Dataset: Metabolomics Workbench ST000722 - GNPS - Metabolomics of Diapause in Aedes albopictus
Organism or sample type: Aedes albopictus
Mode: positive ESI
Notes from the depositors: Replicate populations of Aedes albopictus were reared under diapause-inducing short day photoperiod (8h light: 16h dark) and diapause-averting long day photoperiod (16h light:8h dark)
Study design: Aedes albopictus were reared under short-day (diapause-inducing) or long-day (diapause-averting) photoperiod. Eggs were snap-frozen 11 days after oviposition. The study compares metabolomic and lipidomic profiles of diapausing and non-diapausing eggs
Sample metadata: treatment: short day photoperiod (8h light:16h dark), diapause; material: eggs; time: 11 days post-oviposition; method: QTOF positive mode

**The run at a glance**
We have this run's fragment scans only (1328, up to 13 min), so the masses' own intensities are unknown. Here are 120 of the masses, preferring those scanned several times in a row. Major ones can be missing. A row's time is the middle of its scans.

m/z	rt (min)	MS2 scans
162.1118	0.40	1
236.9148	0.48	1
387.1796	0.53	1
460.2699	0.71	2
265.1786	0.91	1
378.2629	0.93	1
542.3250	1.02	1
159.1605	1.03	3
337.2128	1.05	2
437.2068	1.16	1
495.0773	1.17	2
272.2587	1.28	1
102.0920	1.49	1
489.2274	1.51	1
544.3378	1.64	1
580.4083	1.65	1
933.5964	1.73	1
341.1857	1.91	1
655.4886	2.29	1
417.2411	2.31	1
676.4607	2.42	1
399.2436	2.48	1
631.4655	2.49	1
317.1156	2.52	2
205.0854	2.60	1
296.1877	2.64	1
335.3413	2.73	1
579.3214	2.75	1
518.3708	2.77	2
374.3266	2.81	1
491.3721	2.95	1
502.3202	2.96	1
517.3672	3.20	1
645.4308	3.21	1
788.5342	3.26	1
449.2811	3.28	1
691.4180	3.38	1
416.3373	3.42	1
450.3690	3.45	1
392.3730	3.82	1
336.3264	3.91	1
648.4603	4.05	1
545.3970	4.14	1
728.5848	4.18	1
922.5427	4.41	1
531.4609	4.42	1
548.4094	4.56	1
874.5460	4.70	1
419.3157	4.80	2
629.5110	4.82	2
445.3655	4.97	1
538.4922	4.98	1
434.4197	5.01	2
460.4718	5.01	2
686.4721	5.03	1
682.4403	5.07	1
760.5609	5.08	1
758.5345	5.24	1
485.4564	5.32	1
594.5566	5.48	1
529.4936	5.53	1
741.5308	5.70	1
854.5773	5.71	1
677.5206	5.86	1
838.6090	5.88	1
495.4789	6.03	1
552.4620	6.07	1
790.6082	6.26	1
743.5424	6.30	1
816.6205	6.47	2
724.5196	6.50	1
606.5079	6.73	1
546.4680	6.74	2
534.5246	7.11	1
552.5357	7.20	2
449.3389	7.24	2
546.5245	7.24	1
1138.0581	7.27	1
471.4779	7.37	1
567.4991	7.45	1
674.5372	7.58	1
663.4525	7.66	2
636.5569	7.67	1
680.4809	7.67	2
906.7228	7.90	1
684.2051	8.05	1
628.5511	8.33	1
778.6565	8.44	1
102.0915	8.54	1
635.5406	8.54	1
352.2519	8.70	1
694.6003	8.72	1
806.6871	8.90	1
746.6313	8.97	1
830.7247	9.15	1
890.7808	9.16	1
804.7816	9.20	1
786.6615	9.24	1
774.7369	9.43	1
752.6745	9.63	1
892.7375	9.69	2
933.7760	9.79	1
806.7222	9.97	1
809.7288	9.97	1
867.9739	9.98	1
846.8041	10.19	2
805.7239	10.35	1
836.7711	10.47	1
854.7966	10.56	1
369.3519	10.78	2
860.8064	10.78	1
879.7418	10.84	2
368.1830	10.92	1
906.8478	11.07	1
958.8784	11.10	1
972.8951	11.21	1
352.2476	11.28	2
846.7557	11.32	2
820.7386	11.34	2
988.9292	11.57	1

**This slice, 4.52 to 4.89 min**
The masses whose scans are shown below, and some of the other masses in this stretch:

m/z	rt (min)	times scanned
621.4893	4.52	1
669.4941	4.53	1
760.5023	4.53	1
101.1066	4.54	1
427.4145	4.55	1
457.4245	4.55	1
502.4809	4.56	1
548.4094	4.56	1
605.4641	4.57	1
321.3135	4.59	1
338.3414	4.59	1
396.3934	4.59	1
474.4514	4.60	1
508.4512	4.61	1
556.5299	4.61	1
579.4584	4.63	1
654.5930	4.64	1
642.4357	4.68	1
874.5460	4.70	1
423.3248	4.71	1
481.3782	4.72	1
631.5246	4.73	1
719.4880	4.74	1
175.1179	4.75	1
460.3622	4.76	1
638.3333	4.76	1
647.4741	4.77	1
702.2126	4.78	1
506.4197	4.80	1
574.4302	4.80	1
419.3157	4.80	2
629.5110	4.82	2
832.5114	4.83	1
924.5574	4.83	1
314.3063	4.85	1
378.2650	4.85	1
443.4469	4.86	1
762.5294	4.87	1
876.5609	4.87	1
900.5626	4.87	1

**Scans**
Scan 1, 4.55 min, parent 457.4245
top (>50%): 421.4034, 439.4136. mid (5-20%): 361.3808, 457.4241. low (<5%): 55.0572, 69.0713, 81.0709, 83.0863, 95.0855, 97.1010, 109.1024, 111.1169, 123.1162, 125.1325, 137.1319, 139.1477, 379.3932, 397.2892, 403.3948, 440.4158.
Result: Peaks explained: 439.4136 C28H55O3+, 421.4034 C28H53O2+. The ion is C28H57O4+. (p = 1.00)

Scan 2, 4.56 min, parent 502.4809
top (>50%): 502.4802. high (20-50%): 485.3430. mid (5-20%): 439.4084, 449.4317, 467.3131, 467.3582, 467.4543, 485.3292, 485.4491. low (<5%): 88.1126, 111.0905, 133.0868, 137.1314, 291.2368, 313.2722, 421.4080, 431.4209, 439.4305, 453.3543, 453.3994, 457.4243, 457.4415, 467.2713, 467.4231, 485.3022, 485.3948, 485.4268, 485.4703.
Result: Small ions: 137.1314 C10H17+, 88.1126 C5H14N+. Formula: undetermined. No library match.

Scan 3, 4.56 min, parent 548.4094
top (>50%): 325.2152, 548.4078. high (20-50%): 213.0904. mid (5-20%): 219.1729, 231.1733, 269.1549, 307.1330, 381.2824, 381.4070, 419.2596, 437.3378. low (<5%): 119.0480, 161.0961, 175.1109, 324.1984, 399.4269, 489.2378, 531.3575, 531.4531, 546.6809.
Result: Fragment formulas: 325.2152 C22H29O2+, 213.0904 C14H13O2+. Ion formula probably C36H54NO3+. (p = 0.56)

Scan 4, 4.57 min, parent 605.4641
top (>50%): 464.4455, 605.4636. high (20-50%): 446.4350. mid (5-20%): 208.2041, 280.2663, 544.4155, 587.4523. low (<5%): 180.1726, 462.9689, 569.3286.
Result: Neutral losses: H2O to 587.4523, C2H8NO4P to 464.4455. A weak lead: PE-Cer 30:1;O2, C32H65N2O6P, [M+H]+. (p = 0.65)

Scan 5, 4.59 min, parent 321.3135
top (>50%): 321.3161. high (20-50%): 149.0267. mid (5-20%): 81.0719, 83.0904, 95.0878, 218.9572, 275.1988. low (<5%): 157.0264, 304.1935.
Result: Ion formula probably C22H41O+. A better scan would help confirm this.

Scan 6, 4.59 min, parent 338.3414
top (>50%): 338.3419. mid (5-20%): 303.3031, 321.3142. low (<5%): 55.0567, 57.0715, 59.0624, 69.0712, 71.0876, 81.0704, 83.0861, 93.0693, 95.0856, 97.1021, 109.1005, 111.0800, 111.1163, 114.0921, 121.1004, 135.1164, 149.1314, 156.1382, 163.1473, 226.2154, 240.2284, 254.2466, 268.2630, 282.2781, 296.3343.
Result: The ion is C22H44NO+. (p = 1.00) Class: Fatty Acyls.

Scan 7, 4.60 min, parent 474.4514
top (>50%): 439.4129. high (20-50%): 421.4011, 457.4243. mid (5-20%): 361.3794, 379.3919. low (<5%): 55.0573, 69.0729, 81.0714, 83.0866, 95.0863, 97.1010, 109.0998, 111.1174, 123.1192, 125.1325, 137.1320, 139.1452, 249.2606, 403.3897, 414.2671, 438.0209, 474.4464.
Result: C28H60NO4+; most likely C28H56O4 as [M+NH4]+. No structure assigned. (p = 0.99)

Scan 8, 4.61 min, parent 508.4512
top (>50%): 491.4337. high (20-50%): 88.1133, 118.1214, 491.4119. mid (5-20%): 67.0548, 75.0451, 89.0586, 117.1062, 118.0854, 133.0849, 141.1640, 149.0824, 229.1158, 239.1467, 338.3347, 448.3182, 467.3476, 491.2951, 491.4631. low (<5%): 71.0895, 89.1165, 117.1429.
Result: Small ions: 141.1640 C10H21+, 118.1214 C6H16NO+, 118.0854 C5H12NO2+, 89.0586 C4H9O2+, 67.0548 C5H7+. Formula: undetermined. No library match.

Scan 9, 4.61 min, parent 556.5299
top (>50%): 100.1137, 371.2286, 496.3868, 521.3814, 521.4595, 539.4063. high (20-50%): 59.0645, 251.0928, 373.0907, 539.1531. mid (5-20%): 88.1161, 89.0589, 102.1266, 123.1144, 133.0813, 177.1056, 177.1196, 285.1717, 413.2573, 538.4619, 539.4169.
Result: Ion formula probably C34H70NO4+. The call may need more than this one scan.

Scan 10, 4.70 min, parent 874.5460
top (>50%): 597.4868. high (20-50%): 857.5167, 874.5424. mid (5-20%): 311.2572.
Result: C45H81NO13P+; most likely C45H77O13P as [M+NH4]+. No structure assigned. (p = 0.97)

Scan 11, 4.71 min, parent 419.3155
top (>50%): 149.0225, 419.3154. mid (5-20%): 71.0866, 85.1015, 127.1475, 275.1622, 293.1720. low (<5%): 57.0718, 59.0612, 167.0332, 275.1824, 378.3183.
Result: Assigned ions: 275.1622 C17H23O3+, 149.0225 C8H5O3+, 127.1475 C9H19+. Likely Diisononyl phthalate, CC(C)CCCCCCOC(=O)c1ccccc1C(=O)OCCCCCCC(C)C or a close isomer (C26H42O4, [M+H]+). (p = 0.76) Class: Benzene and substituted derivatives.

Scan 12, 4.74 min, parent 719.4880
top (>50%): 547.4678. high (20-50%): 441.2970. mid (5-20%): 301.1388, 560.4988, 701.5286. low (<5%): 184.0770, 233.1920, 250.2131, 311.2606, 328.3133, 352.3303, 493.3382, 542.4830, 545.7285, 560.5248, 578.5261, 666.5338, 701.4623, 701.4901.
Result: C38H72O10P+; most likely C38H71O10P as [M+H]+. No structure assigned. (p = 0.79) Class: Glycerophospholipids.

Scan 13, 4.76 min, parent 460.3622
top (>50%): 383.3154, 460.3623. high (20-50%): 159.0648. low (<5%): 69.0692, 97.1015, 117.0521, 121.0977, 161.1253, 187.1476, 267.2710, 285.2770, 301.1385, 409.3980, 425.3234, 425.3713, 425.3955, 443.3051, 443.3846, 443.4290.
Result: Ion formula probably C25H50NO6+.

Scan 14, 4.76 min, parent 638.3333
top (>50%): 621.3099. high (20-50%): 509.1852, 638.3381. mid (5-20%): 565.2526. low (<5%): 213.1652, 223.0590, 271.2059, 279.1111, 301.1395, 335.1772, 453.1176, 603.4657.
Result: Peaks explained: 621.3099 C33H51O7P2+, 509.1852 C25H35O7P2+. Ion formula probably C33H54NO7P2+. (p = 0.59).
Ranked candidates for C33H50O7P2 [M+NH4]+:
CC(C)(C)c1ccc(OP2OCC3(CO2)COP(=O)(Oc2ccc(C(C)(C)C)cc2C(C)(C)C)OC3)c(C(C)(C)C)c1: 0.39
other: 0.61

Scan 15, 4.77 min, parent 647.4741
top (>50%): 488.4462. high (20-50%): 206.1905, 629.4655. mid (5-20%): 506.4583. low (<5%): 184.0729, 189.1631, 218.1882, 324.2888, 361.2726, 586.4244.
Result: A weak lead: PE-Cer 32:2;O3, C34H67N2O7P, [M+H]+. (p = 0.69)

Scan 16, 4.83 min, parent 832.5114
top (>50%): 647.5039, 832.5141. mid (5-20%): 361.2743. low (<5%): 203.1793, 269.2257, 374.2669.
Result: [M+H]+ of PS 40:8, C46H74NO10P (rule-based lipid annotation).

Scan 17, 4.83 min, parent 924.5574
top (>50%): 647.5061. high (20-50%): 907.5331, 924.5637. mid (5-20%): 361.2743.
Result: Assigned product ions: 907.5331 C49H80O13P+, 361.2743 C23H37O3+. A weak lead: PI 40:8, C49H79O13P, [M+NH4]+. (p = 0.53)

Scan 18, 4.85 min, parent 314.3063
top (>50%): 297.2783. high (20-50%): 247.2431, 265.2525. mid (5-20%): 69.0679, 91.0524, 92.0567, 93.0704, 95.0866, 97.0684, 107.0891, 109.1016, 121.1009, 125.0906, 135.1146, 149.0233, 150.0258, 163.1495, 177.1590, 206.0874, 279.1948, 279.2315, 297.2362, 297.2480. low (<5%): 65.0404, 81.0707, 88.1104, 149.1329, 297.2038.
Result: Neutral losses: NH3 to 297.2783. Small ions: 109.1016 C8H13+, 93.0704 C7H9+. Formula: undetermined. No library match.

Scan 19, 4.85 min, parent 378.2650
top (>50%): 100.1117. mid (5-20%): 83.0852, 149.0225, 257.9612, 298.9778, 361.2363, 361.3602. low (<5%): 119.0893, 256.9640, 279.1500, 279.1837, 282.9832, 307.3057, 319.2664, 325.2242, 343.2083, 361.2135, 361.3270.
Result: C22H36NO4+; most likely C22H35NO4 as [M+H]+. No structure assigned. (p = 0.81)

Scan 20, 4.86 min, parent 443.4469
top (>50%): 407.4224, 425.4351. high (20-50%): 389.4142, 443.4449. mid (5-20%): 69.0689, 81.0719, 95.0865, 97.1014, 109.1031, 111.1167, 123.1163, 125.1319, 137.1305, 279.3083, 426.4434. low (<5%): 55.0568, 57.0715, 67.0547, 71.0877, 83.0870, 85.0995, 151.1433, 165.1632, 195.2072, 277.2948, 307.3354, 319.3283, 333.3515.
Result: C28H59O3+; most likely C28H58O3 as [M+H]+. No structure assigned. (p = 0.98).
Ranked candidates for C28H58O3 [M+H]+:
octacosane-1,3,27-triol, CC(O)CCCCCCCCCCCCCCCCCCCCCCCC(O)CCO: 0.08
octacosane-1,10,28-triol, OCCCCCCCCCCCCCCCCCCC(O)CCCCCCCCCO: 0.07
other: 0.85

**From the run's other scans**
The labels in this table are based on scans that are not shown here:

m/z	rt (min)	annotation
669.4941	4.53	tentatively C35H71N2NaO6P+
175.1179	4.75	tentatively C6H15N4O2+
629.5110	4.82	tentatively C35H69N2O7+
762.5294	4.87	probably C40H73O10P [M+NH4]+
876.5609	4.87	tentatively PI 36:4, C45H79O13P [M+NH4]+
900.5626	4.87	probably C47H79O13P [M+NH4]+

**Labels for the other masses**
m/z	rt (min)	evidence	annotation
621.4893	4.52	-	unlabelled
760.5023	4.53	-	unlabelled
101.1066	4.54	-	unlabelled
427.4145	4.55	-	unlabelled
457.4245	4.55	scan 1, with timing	probably [M+H]+ of the molecule that gives 474.4514 (C28H56O4)
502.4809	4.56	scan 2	unlabelled
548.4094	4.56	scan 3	tentatively C36H54NO3+
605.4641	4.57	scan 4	tentatively PE-Cer 30:1;O2, C32H65N2O6P [M+H]+
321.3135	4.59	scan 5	tentatively C22H41O+
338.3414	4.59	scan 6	C22H44NO+
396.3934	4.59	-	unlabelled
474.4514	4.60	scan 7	probably C28H56O4 [M+NH4]+
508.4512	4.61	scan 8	unlabelled
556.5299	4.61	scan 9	tentatively C34H70NO4+
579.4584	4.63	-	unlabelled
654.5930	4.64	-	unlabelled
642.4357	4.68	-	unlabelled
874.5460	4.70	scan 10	probably C45H77O13P [M+NH4]+
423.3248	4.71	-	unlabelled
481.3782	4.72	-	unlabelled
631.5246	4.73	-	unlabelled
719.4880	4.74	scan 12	probably C38H71O10P [M+H]+
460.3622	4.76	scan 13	tentatively C25H50NO6+
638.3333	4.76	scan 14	tentatively C33H54NO7P2+
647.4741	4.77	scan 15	tentatively PE-Cer 32:2;O3, C34H67N2O7P [M+H]+
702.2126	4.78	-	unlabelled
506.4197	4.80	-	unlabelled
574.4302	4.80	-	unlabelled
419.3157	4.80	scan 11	likely Diisononyl phthalate or an isomer, C26H42O4 [M+H]+, usually a lab contaminant
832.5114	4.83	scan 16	PS 40:8, C46H74NO10P [M+H]+
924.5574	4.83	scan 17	tentatively PI 40:8, C49H79O13P [M+NH4]+
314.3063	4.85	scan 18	unlabelled
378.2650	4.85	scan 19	probably C22H35NO4 [M+H]+
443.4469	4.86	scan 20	probably C28H58O3 [M+H]+

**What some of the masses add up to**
- At 4.60 min, 2 masses probably come from one molecule, C28H56O4: 474.4514 [M+NH4]+ and 457.4245 [M+H]+.